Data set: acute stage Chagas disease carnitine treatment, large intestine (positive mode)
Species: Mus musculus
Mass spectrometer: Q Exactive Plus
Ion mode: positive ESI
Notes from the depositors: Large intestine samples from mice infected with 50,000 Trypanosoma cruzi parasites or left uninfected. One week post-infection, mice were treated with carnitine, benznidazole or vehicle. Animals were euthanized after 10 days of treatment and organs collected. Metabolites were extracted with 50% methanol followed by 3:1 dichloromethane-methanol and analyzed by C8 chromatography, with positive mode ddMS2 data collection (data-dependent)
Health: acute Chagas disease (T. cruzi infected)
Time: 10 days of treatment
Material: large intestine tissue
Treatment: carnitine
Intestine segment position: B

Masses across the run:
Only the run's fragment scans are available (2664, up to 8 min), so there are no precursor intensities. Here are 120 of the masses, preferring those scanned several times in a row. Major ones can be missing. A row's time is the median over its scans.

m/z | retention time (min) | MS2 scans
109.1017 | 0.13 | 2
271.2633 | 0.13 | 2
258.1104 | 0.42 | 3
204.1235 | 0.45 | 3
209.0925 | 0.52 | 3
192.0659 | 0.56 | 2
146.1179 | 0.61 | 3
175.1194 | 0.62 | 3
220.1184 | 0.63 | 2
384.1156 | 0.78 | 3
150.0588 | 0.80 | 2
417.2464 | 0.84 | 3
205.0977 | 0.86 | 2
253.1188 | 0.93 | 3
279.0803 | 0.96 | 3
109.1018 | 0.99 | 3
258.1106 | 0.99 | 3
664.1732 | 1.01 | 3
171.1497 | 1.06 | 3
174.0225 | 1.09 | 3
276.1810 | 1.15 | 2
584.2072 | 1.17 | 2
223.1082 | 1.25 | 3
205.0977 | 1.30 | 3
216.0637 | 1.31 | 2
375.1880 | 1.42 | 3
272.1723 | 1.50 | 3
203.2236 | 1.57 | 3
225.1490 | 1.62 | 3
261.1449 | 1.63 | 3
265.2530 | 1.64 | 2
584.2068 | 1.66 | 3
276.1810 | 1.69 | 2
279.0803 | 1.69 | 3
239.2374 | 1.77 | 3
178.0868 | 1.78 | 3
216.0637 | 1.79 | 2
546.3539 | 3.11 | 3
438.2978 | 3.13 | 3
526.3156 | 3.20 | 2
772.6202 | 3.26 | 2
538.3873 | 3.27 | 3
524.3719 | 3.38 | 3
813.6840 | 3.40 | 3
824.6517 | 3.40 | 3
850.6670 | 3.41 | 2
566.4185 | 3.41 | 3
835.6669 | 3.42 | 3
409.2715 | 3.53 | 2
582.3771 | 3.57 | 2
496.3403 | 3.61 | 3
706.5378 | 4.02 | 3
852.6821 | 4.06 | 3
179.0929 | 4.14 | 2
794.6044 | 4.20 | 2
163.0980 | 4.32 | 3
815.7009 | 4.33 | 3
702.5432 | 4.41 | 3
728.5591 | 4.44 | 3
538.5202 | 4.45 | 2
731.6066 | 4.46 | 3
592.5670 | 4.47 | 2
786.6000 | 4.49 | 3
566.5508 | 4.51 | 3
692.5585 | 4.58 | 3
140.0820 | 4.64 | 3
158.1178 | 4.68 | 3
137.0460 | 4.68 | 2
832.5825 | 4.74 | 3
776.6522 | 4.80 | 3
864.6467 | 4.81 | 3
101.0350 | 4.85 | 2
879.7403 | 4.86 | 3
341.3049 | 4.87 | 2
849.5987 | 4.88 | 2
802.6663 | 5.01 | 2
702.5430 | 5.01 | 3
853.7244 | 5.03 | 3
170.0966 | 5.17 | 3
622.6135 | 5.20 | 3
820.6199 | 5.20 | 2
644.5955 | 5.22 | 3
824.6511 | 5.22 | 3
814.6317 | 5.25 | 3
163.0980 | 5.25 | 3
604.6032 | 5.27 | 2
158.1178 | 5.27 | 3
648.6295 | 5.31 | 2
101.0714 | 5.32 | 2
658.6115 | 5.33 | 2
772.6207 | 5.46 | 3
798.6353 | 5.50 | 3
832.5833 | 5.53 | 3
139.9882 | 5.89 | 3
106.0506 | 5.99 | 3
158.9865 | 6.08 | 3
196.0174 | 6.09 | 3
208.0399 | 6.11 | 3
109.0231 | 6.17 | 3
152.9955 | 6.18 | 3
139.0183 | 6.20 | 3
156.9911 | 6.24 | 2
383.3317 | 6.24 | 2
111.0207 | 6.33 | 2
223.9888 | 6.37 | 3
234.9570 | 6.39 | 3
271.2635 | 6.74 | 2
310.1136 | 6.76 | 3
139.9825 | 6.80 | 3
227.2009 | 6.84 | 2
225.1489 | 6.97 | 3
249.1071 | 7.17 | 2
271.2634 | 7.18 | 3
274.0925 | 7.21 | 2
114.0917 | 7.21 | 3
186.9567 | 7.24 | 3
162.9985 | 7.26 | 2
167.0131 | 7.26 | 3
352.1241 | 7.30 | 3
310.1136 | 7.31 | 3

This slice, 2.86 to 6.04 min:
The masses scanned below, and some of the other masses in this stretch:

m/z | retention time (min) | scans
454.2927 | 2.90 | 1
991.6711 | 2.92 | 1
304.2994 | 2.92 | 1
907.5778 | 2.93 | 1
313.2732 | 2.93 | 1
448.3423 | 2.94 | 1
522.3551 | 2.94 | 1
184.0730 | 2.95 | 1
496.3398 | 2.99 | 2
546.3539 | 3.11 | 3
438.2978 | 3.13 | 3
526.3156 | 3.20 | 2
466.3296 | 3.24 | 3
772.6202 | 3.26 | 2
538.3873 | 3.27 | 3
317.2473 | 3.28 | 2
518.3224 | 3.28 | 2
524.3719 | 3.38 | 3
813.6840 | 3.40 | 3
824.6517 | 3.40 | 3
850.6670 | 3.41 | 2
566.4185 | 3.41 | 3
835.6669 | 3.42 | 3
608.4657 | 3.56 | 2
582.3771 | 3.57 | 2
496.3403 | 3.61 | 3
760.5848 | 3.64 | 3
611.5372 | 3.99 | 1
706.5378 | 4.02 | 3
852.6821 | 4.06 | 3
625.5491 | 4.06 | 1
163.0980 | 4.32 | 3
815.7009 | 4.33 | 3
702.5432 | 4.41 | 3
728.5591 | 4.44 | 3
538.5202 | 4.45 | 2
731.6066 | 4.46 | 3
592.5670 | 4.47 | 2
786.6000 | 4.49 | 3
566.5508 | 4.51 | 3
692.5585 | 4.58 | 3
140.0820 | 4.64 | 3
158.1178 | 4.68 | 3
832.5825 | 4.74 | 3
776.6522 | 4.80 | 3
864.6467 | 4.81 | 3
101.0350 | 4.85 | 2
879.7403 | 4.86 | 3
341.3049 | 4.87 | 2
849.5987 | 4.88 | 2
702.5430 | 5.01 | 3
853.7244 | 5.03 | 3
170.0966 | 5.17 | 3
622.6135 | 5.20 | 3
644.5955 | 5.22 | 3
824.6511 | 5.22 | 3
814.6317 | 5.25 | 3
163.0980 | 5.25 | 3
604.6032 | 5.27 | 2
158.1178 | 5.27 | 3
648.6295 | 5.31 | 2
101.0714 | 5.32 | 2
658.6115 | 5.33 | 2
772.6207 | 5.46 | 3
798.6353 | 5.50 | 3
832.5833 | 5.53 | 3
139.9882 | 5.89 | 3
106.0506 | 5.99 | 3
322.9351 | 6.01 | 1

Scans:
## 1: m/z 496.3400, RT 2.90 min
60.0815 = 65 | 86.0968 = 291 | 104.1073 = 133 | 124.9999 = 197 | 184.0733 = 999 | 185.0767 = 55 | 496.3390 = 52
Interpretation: LPC 16:0, C24H50NO7P, [M+H]+; lysophosphatidylcholine by its class-specific fragments. Branching and the place of the chain on the backbone are not determined.
Peak assignments:
m/z 496.3390 C24H51NO7P+ precursor
m/z 184.0733 C5H15NO4P+
m/z 124.9999 C2H6O4P+
m/z 104.1073 C5H14NO+
m/z 86.0968 C5H12N+
m/z 60.0815 C3H10N+

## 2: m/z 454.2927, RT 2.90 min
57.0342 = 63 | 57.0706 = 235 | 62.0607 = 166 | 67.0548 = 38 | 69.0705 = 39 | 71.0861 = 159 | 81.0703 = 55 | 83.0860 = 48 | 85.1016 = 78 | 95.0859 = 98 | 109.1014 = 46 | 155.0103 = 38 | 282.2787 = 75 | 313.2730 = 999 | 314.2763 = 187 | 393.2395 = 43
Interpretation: lysophosphatidylethanolamine; LPE 16:0; C21H44NO7P; [M+H]+.
Peak assignments:
m/z 393.2395 C19H38O6P+ loss of C2H7NO
m/z 313.2730 C19H37O3+
m/z 282.2787 C18H36NO+
m/z 109.1014 C8H13+
m/z 95.0859 C7H11+
m/z 85.1016 C6H13+
m/z 83.0860 C6H11+
m/z 81.0703 C6H9+
m/z 71.0861 C5H11+
m/z 62.0607 C2H8NO+
m/z 57.0706 C4H9+
m/z 57.0342 C3H5O+

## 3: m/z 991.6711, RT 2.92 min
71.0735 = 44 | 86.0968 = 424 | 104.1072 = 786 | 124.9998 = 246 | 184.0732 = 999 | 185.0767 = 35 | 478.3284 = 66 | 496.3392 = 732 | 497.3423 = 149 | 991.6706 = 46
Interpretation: Appears at about the same time as scan 1, and the two masses fit one molecule, C24H50NO7P, as [M+H]+ there and [2M+H]+ here. The ion is then C48H101N2O14P2+.
Peak assignments:
m/z 991.6706 C48H101N2O14P2+ precursor
m/z 478.3284 C24H49NO6P+
m/z 184.0732 C5H15NO4P+
m/z 124.9998 C2H6O4P+
m/z 104.1072 C5H14NO+
m/z 86.0968 C5H12N+

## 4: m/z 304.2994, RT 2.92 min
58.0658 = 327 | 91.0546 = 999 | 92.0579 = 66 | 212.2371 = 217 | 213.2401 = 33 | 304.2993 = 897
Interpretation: [M]+ of C21H38N: Benzododecinium, CCCCCCCCCCCC[N+](C)(C)Cc1ccccc1, or an isomer much like it. (p = 0.96). Likely class: Benzene and substituted derivatives.
Peak assignments:
m/z 304.2993 C21H38N+ precursor
m/z 212.2371 C14H30N+ loss of C7H8
m/z 91.0546 C7H7+
m/z 58.0658 C3H8N+
Chance of each structure for C21H38N [M]+:
Benzododecinium, CCCCCCCCCCCC[N+](C)(C)Cc1ccccc1: 0.48
none of these: 0.52

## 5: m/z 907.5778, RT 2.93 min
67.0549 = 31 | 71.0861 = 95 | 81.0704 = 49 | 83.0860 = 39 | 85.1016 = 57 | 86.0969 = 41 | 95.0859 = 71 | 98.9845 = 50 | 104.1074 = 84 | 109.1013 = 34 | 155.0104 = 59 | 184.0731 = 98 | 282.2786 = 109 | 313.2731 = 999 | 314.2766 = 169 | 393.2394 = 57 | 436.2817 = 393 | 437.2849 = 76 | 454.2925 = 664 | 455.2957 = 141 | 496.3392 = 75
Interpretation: Comes out with scan 2, and together they fit one molecule, C21H44NO7P, as [M+H]+ there and [2M+H]+ here. That would make the ion C42H89N2O14P2+.
Peak assignments:
m/z 436.2817 C21H43NO6P+
m/z 313.2731 C19H37O3+
m/z 282.2786 C18H36NO+
m/z 184.0731 C5H15NO4P+
m/z 155.0104 C3H8O5P+
m/z 104.1074 C5H14NO+
m/z 98.9845 H4O4P+
m/z 95.0859 C7H11+
m/z 86.0969 C5H12N+
m/z 85.1016 C6H13+
m/z 81.0704 C6H9+
m/z 71.0861 C5H11+

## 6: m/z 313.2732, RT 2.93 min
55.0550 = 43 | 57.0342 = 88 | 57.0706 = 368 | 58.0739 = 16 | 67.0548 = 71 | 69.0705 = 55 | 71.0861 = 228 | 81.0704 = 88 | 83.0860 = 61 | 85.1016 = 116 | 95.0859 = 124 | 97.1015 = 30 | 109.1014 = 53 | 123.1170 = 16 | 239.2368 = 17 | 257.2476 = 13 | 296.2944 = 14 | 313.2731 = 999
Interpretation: Ion formula C19H37O3+; adduct and structure open. (p = 1.00). Likely class: Glycerolipids. Possibly formed in the source.
Peak assignments:
m/z 313.2731 C19H37O3+ precursor
m/z 239.2368 C16H31O+ loss of C3H6O2
m/z 123.1170 C9H15+
m/z 109.1014 C8H13+
m/z 97.1015 C7H13+
m/z 95.0859 C7H11+
m/z 85.1016 C6H13+
m/z 83.0860 C6H11+
m/z 81.0704 C6H9+
m/z 71.0861 C5H11+
m/z 69.0705 C5H9+
m/z 67.0548 C5H7+
m/z 57.0706 C4H9+
m/z 57.0342 C3H5O+
m/z 55.0550 C4H7+

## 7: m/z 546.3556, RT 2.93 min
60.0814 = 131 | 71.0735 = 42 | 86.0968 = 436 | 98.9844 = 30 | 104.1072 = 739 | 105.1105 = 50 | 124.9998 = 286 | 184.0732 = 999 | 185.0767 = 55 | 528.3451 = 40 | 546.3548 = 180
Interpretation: Level 3: LPC 20:3 | C28H52NO7P | [M+H]+. Double-bond position and branching are not determined.
Peak assignments:
m/z 546.3548 C28H53NO7P+ precursor
m/z 528.3451 C28H51NO6P+ loss of H2O
m/z 184.0732 C5H15NO4P+
m/z 124.9998 C2H6O4P+
m/z 104.1072 C5H14NO+
m/z 86.0968 C5H12N+
m/z 60.0814 C3H10N+

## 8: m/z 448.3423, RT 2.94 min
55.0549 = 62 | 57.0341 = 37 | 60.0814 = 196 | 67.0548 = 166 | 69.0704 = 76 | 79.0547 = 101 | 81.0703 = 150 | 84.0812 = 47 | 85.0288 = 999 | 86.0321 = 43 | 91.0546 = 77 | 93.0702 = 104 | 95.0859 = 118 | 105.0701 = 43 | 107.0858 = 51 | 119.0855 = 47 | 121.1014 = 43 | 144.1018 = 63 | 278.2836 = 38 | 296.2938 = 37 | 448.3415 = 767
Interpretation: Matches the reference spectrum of CAR 20:4: C27H45NO4, ion [M+H]+. Compound class: acylcarnitine.
Peak assignments:
m/z 448.3415 C27H46NO4+ precursor
m/z 144.1018 C7H14NO2+
m/z 121.1014 C9H13+
m/z 119.0855 C9H11+
m/z 107.0858 C8H11+
m/z 105.0701 C8H9+
m/z 95.0859 C7H11+
m/z 93.0702 C7H9+
m/z 91.0546 C7H7+
m/z 85.0288 C4H5O2+
m/z 84.0812 C5H10N+
m/z 81.0703 C6H9+
m/z 79.0547 C6H7+
m/z 69.0704 C5H9+
m/z 67.0548 C5H7+
m/z 60.0814 C3H10N+
m/z 57.0341 C3H5O+
m/z 55.0549 C4H7+

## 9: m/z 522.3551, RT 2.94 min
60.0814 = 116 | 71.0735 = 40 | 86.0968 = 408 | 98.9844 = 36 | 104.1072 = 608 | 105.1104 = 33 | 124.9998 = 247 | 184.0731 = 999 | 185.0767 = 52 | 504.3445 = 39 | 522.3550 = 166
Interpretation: Lipid: LPC 18:1 (C26H52NO7P, [M+H]+).
Peak assignments:
m/z 522.3550 C26H53NO7P+ precursor
m/z 184.0731 C5H15NO4P+
m/z 124.9998 C2H6O4P+
m/z 104.1072 C5H14NO+
m/z 86.0968 C5H12N+
m/z 60.0814 C3H10N+

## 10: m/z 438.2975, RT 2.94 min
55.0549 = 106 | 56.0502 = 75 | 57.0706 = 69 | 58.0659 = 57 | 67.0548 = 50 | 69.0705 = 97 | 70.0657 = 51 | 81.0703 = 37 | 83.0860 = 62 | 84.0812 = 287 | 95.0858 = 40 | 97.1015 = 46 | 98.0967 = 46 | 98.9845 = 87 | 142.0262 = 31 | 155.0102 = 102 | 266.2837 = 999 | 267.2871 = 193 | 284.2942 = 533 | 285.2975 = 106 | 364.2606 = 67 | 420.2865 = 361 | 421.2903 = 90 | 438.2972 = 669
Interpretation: C21H44NO6P, [M+H]+: LPE O-16:1 or an isomer (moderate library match).
Peak assignments:
m/z 438.2972 C21H45NO6P+ precursor
m/z 420.2865 C21H43NO5P+ loss of H2O
m/z 364.2606 C18H39NO4P+ loss of C3H6O2
m/z 284.2942 C18H38NO+
m/z 266.2837 C18H36N+
m/z 155.0102 C3H8O5P+
m/z 142.0262 C2H9NO4P+
m/z 98.9845 H4O4P+
m/z 98.0967 C6H12N+
m/z 97.1015 C7H13+
m/z 95.0858 C7H11+
m/z 84.0812 C5H10N+
m/z 83.0860 C6H11+
m/z 81.0703 C6H9+

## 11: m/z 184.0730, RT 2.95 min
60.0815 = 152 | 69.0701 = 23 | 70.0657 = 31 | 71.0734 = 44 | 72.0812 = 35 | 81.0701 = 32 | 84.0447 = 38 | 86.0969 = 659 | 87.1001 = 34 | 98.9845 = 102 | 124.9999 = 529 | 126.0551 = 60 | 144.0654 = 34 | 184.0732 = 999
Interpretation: Ion formula C5H15NO4P+; adduct and structure open. Possibly formed in the source. (p = 1.00).
Peak assignments:
m/z 184.0732 C5H15NO4P+ precursor
m/z 124.9999 C2H6O4P+ loss of C3H9N
m/z 98.9845 H4O4P+ loss of C5H11N
m/z 86.0969 C5H12N+ loss of H3PO4
m/z 84.0447 C4H6NO+
m/z 72.0812 C4H10N+
m/z 70.0657 C4H8N+
m/z 60.0815 C3H10N+

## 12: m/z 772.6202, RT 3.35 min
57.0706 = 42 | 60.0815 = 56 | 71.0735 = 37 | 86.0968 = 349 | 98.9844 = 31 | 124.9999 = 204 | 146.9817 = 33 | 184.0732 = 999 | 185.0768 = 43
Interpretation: [M+H]+ of PC O-36:2, C44H86NO7P. (p = 0.99).
Peak assignments:
m/z 184.0732 C5H15NO4P+
m/z 124.9999 C2H6O4P+
m/z 86.0968 C5H12N+
m/z 60.0815 C3H10N+
m/z 57.0706 C4H9+

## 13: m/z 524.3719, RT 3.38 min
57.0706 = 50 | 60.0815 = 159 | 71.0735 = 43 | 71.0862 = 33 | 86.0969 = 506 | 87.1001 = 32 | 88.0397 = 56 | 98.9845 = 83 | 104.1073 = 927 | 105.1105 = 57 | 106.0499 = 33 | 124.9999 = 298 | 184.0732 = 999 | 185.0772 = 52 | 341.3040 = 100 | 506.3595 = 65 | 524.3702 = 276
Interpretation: lysophosphatidylcholine; LPC 18:0; C26H54NO7P; [M+H]+.
Peak assignments:
m/z 524.3702 C26H55NO7P+ precursor
m/z 506.3595 C26H53NO6P+ loss of H2O
m/z 184.0732 C5H15NO4P+
m/z 124.9999 C2H6O4P+
m/z 104.1073 C5H14NO+
m/z 98.9845 H4O4P+
m/z 88.0397 C3H6NO2+
m/z 86.0969 C5H12N+
m/z 60.0815 C3H10N+
m/z 57.0706 C4H9+

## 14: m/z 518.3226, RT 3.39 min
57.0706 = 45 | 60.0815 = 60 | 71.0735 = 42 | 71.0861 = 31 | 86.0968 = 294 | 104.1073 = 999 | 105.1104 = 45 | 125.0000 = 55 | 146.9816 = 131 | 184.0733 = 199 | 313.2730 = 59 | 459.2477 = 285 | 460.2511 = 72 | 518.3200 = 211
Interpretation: [M+Na]+ of LPC 16:0, C24H50NO7P; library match, given at the level the spectrum supports.
Peak assignments:
m/z 518.3200 C24H50NNaO7P+ precursor
m/z 459.2477 C21H41NaO7P+ loss of C3H9N
m/z 313.2730 C19H37O3+
m/z 146.9816 C2H5NaO4P+
m/z 104.1073 C5H14NO+
m/z 86.0968 C5H12N+
m/z 71.0861 C5H11+
m/z 60.0815 C3H10N+
m/z 57.0706 C4H9+

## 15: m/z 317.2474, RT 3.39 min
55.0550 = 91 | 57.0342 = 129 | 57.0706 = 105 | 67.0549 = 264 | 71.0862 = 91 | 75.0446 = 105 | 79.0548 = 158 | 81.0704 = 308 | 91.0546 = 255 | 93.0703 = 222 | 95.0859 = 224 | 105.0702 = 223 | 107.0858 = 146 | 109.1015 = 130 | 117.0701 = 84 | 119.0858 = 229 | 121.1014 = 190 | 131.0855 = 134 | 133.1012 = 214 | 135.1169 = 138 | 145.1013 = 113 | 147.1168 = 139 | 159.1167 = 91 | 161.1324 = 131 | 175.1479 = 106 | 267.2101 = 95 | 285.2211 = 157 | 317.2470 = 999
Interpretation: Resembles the [M+H-H2O]+ spectrum of FA 20:4;O (m/z 303.2319); the precursor differs by +CH2. Ion formula C21H33O2+. Probably one more CH2 (methylated form or homolog); the site is not known. Treat the relationship as a lead only.
Peak assignments:
m/z 317.2470 C21H33O2+ precursor
m/z 285.2211 C20H29O+ loss of CH4O
m/z 267.2101 C20H27+
m/z 175.1479 C13H19+
m/z 161.1324 C12H17+
m/z 159.1167 C12H15+
m/z 147.1168 C11H15+
m/z 145.1013 C11H13+
m/z 135.1169 C10H15+
m/z 133.1012 C10H13+
m/z 131.0855 C10H11+
m/z 121.1014 C9H13+
m/z 119.0858 C9H11+
m/z 117.0701 C9H9+
m/z 109.1015 C8H13+
m/z 107.0858 C8H11+
m/z 105.0702 C8H9+
m/z 95.0859 C7H11+
m/z 93.0703 C7H9+
m/z 91.0546 C7H7+
m/z 81.0704 C6H9+
m/z 79.0548 C6H7+
m/z 71.0862 C5H11+
m/z 67.0549 C5H7+
m/z 57.0706 C4H9+

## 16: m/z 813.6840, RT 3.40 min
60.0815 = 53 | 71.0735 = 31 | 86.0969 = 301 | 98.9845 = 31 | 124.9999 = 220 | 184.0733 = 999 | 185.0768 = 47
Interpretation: Lipid: SM 42:2;O2 (C47H93N2O6P, [M+H]+).
Peak assignments:
m/z 184.0733 C5H15NO4P+
m/z 124.9999 C2H6O4P+
m/z 86.0969 C5H12N+
m/z 60.0815 C3H10N+

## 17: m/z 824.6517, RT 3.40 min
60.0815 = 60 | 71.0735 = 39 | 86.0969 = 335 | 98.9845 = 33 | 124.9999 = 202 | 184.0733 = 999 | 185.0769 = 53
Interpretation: Likely formula C48H90NO7P ([M+H]+, ion C48H91NO7P+). (p = 0.95).
Peak assignments:
m/z 184.0733 C5H15NO4P+
m/z 124.9999 C2H6O4P+
m/z 86.0969 C5H12N+
m/z 60.0815 C3H10N+

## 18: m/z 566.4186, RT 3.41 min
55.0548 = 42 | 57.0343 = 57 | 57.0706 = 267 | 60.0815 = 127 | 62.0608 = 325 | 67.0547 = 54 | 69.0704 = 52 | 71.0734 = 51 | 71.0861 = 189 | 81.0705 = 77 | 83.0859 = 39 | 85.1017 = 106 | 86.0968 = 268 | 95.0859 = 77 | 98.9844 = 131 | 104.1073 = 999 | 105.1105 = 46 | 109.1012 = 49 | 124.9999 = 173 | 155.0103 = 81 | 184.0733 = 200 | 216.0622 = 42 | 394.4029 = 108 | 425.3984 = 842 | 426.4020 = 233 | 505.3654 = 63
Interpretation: Ion formula C29H61NO7P+; adduct and structure open. (p = 0.99). Likely class: Glycerophospholipids.
Peak assignments:
m/z 505.3654 C27H54O6P+ loss of C2H7NO
m/z 425.3984 C27H53O3+
m/z 184.0733 C5H15NO4P+
m/z 155.0103 C3H8O5P+
m/z 124.9999 C2H6O4P+
m/z 109.1012 C8H13+
m/z 104.1073 C5H14NO+
m/z 98.9844 H4O4P+
m/z 95.0859 C7H11+
m/z 86.0968 C5H12N+
m/z 85.1017 C6H13+
m/z 81.0705 C6H9+
m/z 71.0861 C5H11+
m/z 69.0704 C5H9+
m/z 67.0547 C5H7+
m/z 62.0608 C2H8NO+
m/z 60.0815 C3H10N+
m/z 57.0706 C4H9+
m/z 57.0343 C3H5O+
m/z 55.0548 C4H7+

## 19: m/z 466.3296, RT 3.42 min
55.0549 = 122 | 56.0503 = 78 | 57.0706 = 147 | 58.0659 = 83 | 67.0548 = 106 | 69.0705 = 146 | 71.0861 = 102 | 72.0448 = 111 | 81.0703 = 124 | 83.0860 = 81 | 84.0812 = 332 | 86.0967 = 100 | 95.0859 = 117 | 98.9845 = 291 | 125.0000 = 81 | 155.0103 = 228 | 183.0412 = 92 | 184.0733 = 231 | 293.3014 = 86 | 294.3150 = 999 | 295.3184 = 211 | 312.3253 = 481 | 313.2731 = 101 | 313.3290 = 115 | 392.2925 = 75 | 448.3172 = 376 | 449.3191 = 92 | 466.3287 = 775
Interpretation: Likely formula C23H48NO6P ([M+H]+, ion C23H49NO6P+). (p = 0.93). Likely class: Glycerophospholipids.
Peak assignments:
m/z 466.3287 C23H49NO6P+ precursor
m/z 392.2925 C20H43NO4P+ loss of C3H6O2
m/z 313.2731 C19H37O3+
m/z 312.3253 C20H42NO+
m/z 294.3150 C20H40N+
m/z 184.0733 C5H15NO4P+
m/z 183.0412 C5H12O5P+
m/z 155.0103 C3H8O5P+
m/z 125.0000 C2H6O4P+
m/z 98.9845 H4O4P+
m/z 95.0859 C7H11+
m/z 86.0967 C5H12N+
m/z 84.0812 C5H10N+
m/z 83.0860 C6H11+
m/z 81.0703 C6H9+
m/z 72.0448 C3H6NO+
m/z 71.0861 C5H11+
m/z 69.0705 C5H9+
m/z 67.0548 C5H7+
m/z 58.0659 C3H8N+
m/z 57.0706 C4H9+
m/z 56.0503 C3H6N+
m/z 55.0549 C4H7+

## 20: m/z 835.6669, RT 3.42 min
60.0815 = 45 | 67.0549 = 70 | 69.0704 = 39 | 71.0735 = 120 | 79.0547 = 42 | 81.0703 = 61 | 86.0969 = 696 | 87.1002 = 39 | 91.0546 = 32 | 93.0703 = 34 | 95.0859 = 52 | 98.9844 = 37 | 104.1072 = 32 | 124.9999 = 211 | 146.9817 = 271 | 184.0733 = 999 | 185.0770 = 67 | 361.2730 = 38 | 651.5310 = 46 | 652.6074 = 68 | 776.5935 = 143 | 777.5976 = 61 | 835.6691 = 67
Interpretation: Appears at about the same time as scan 16, and together they fit one molecule, C47H93N2O6P, as [M+H]+ there and [M+Na]+ here. The ion is then C47H93N2NaO6P+.
Peak assignments:
m/z 835.6691 C47H93N2NaO6P+ precursor
m/z 776.5935 C44H84NNaO6P+ loss of C3H9N
m/z 146.9817 C2H5NaO4P+
m/z 95.0859 C7H11+
m/z 86.0969 C5H12N+
m/z 81.0703 C6H9+
m/z 79.0547 C6H7+
m/z 67.0549 C5H7+
m/z 60.0815 C3H10N+

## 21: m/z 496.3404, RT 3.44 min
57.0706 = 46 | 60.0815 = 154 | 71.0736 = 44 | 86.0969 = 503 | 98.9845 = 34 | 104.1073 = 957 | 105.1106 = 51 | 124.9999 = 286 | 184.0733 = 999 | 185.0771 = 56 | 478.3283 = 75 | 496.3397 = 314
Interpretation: Level 3: LPC 16:0 | C24H50NO7P | [M+H]+.
Peak assignments:
m/z 496.3397 C24H51NO7P+ precursor
m/z 478.3283 C24H49NO6P+ loss of H2O
m/z 184.0733 C5H15NO4P+
m/z 124.9999 C2H6O4P+
m/z 104.1073 C5H14NO+
m/z 86.0969 C5H12N+
m/z 60.0815 C3H10N+
m/z 57.0706 C4H9+

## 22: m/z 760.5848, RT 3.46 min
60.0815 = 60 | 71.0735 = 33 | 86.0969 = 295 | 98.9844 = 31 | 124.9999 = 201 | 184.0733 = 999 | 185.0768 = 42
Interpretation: [M+H]+ of PC 34:1, C42H82NO8P (rule-based lipid annotation).
Peak assignments:
m/z 184.0733 C5H15NO4P+
m/z 124.9999 C2H6O4P+
m/z 86.0969 C5H12N+
m/z 60.0815 C3H10N+

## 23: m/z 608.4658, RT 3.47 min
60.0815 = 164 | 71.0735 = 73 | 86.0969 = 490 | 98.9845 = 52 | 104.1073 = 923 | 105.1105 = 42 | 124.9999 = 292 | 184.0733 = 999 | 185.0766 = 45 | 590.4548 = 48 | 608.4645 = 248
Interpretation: [M+H]+ of LPC 24:0, C32H66NO7P (rule-based lipid annotation).
Peak assignments:
m/z 608.4645 C32H67NO7P+ precursor
m/z 590.4548 C32H65NO6P+ loss of H2O
m/z 184.0733 C5H15NO4P+
m/z 124.9999 C2H6O4P+
m/z 104.1073 C5H14NO+
m/z 98.9845 H4O4P+
m/z 86.0969 C5H12N+
m/z 60.0815 C3H10N+

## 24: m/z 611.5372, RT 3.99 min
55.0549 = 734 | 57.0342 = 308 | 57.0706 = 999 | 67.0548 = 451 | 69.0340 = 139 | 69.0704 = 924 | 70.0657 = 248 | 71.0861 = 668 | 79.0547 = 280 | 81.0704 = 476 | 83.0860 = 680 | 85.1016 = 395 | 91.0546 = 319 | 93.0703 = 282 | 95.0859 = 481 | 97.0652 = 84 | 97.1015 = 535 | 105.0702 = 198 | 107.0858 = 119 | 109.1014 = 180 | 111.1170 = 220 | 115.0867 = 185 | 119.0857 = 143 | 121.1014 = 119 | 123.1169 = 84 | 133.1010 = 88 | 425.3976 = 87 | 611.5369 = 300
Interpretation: Formula candidates: C36H71N2O5+ 0.57. Assuming C36H71N2O5+: assigned product ions: 133.1010 C10H13+, 123.1169 C9H15+, 121.1014 C9H13+, 119.0857 C9H11+, 115.0867 C5H11N2O+, 111.1170 C8H15+, 109.1014 C8H13+, 107.0858 C8H11+, 105.0702 C8H9+, 97.1015 C7H13+, 97.0652 C6H9O+, 95.0859 C7H11+, 93.0703 C7H9+, 91.0546 C7H7+, 85.1016 C6H13+, 83.0860 C6H11+, 81.0704 C6H9+, 79.0547 C6H7+, 71.0861 C5H11+, 70.0657 C4H8N+, 69.0704 C5H9+, 69.0340 C4H5O+, 67.0548 C5H7+, 57.0706 C4H9+, 57.0342 C3H5O+, 55.0549 C4H7+.

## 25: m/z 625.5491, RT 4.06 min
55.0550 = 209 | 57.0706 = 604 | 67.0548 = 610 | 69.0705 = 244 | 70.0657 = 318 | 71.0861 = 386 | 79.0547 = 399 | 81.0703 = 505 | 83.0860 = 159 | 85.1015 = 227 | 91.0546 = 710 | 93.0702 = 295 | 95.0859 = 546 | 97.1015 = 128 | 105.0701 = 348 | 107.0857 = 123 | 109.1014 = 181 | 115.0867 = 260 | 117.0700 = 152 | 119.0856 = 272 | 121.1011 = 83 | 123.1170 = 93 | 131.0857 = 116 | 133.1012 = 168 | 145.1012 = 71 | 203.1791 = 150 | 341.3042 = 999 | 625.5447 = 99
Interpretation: Small ions: 145.1012 C11H13+, 133.1012 C10H13+, 131.0857 C10H11+, 123.1170 C9H15+, 121.1011 C9H13+, 119.0856 C9H11+, 117.0700 C9H9+, 115.0867 C5H11N2O+, 109.1014 C8H13+, 107.0857 C8H11+, 105.0701 C8H9+, 97.1015 C7H13+, 95.0859 C7H11+, 93.0702 C7H9+, 91.0546 C7H7+, 85.1015 C6H13+, 83.0860 C6H11+, 81.0703 C6H9+, 79.0547 C6H7+, 71.0861 C5H11+, 70.0657 C4H8N+, 69.0705 C5H9+, 67.0548 C5H7+, 57.0706 C4H9+, 55.0550 C4H7+. Commonly read as 91.0546 (benzyl or tropylium), 70.0657 (proline immonium), though other structures fit. Formula candidates: C37H73N2O5+ 0.22.

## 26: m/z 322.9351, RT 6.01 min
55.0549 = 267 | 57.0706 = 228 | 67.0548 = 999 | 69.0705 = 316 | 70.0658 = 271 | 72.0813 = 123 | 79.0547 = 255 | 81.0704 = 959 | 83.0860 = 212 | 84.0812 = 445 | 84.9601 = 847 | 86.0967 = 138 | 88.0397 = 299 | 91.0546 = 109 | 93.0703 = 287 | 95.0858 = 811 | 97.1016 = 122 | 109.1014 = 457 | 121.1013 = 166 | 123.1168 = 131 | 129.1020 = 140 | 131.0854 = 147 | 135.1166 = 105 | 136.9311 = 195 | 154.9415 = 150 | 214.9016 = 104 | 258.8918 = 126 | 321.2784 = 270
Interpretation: Small ions: 121.1013 C9H13+, 109.1014 C8H13+, 97.1016 C7H13+, 95.0858 C7H11+, 93.0703 C7H9+, 91.0546 C7H7+, 88.0397 C3H6NO2+, 86.0967 C5H12N+, 84.0812 C5H10N+, 83.0860 C6H11+, 81.0704 C6H9+, 79.0547 C6H7+, 72.0813 C4H10N+, 70.0658 C4H8N+, 69.0705 C5H9+, 67.0548 C5H7+, 57.0706 C4H9+, 55.0549 C4H7+. Commonly read as 84.0812 (lysine or pipecolate immonium), 70.0658 (proline immonium), though other structures fit. Formula candidates: C10H10BrCl2N2O+ 0.26.

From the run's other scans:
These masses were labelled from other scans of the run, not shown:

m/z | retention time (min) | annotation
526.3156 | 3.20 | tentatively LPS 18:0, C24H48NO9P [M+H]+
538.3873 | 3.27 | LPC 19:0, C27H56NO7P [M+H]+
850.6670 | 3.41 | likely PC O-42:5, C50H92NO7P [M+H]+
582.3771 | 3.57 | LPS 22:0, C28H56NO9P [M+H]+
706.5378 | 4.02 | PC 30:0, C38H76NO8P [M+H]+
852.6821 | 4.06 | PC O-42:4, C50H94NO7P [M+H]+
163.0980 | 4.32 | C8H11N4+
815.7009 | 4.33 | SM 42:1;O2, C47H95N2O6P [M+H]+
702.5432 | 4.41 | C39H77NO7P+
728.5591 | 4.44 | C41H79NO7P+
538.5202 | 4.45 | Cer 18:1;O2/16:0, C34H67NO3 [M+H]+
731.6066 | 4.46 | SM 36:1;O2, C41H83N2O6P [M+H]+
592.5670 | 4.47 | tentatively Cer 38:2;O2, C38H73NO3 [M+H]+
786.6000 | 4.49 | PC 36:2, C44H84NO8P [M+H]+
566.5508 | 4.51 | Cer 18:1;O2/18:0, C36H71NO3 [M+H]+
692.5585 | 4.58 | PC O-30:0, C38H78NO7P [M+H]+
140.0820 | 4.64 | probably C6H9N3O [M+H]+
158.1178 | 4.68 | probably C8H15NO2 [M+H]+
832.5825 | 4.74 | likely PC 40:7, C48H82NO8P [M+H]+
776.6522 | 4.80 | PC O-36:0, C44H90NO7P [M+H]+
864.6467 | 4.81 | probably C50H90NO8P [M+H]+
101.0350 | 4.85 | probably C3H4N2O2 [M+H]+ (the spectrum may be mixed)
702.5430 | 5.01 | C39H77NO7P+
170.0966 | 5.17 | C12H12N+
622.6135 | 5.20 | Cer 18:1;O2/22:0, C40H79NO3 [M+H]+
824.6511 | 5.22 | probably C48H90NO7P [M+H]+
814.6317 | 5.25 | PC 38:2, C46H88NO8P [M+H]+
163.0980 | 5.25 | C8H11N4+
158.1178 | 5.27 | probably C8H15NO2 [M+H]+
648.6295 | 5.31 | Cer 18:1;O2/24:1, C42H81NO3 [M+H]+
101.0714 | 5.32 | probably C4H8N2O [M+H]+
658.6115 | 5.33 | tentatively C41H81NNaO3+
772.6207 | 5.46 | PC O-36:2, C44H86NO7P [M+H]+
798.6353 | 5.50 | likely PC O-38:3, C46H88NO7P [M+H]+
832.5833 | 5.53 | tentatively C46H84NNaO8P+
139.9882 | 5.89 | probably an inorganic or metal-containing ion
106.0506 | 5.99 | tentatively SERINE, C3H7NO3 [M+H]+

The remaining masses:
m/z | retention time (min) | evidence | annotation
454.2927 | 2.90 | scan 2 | LPE 16:0, C21H44NO7P [M+H]+
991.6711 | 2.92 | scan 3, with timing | probably [2M+H]+ of the molecule that gives 496.3398 (LPC 16:0)
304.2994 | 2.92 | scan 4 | Benzododecinium or an isomer, C21H38N [M]+, usually a lab contaminant
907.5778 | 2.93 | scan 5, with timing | probably [2M+H]+ of the molecule that gives 454.2927 (LPE 16:0)
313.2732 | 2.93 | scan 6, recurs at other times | C19H37O3+ (perhaps background, or a peak's tail)
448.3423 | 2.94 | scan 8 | putatively CAR 20:4, C27H45NO4 [M+H]+
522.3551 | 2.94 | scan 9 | LPC 18:1, C26H52NO7P [M+H]+
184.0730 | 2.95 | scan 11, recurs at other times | C5H15NO4P+ (perhaps background, or a peak's tail)
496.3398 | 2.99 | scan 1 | LPC 16:0, C24H50NO7P [M+H]+
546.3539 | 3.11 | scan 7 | LPC 20:3, C28H52NO7P [M+H]+
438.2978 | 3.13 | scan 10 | tentatively LPE O-16:1 or an isomer, C21H44NO6P [M+H]+
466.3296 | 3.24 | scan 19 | probably C23H48NO6P [M+H]+
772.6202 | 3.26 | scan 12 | PC O-36:2, C44H86NO7P [M+H]+
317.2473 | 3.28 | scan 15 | C21H33O2+
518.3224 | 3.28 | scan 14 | putatively LPC 16:0, C24H50NO7P [M+Na]+
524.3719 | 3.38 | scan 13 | LPC 18:0, C26H54NO7P [M+H]+
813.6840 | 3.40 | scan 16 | SM 42:2;O2, C47H93N2O6P [M+H]+
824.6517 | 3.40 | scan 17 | probably C48H90NO7P [M+H]+
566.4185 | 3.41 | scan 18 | C29H61NO7P+
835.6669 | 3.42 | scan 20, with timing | probably [M+Na]+ of the molecule that gives 813.6840 (SM 42:2;O2)
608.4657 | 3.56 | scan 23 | LPC 24:0, C32H66NO7P [M+H]+
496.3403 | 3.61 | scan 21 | LPC 16:0, C24H50NO7P [M+H]+
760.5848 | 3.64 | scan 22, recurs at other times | PC 34:1, C42H82NO8P [M+H]+ (perhaps background, or a peak's tail)
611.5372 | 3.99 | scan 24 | not assigned
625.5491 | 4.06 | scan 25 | not assigned
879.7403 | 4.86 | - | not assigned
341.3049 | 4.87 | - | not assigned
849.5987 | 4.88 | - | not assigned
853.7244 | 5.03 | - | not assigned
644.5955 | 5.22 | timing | probably [M+Na]+ of the molecule that gives 622.6135 (Cer 18:1;O2/22:0)
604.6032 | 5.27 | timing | probably [M+H-H2O]+ of the molecule that gives 622.6135 (Cer 18:1;O2/22:0)
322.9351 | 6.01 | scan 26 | not assigned

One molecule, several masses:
- At 2.90 min, 2 masses probably come from one molecule, LPE 16:0 (C21H44NO7P): 454.2927 [M+H]+ and 907.5778 [2M+H]+.
- At 2.99 min, 2 masses probably come from one molecule, LPC 16:0 (C24H50NO7P): 496.3398 [M+H]+ and 991.6711 [2M+H]+.
- At 3.40 min, 2 masses probably come from one molecule, SM 42:2;O2 (C47H93N2O6P): 813.6840 [M+H]+ and 835.6669 [M+Na]+.
- At 5.20 min, 3 masses probably come from one molecule, Cer 18:1;O2/22:0 (C40H79NO3): 622.6135 [M+H]+, 644.5955 [M+Na]+ and 604.6032 [M+H-H2O]+.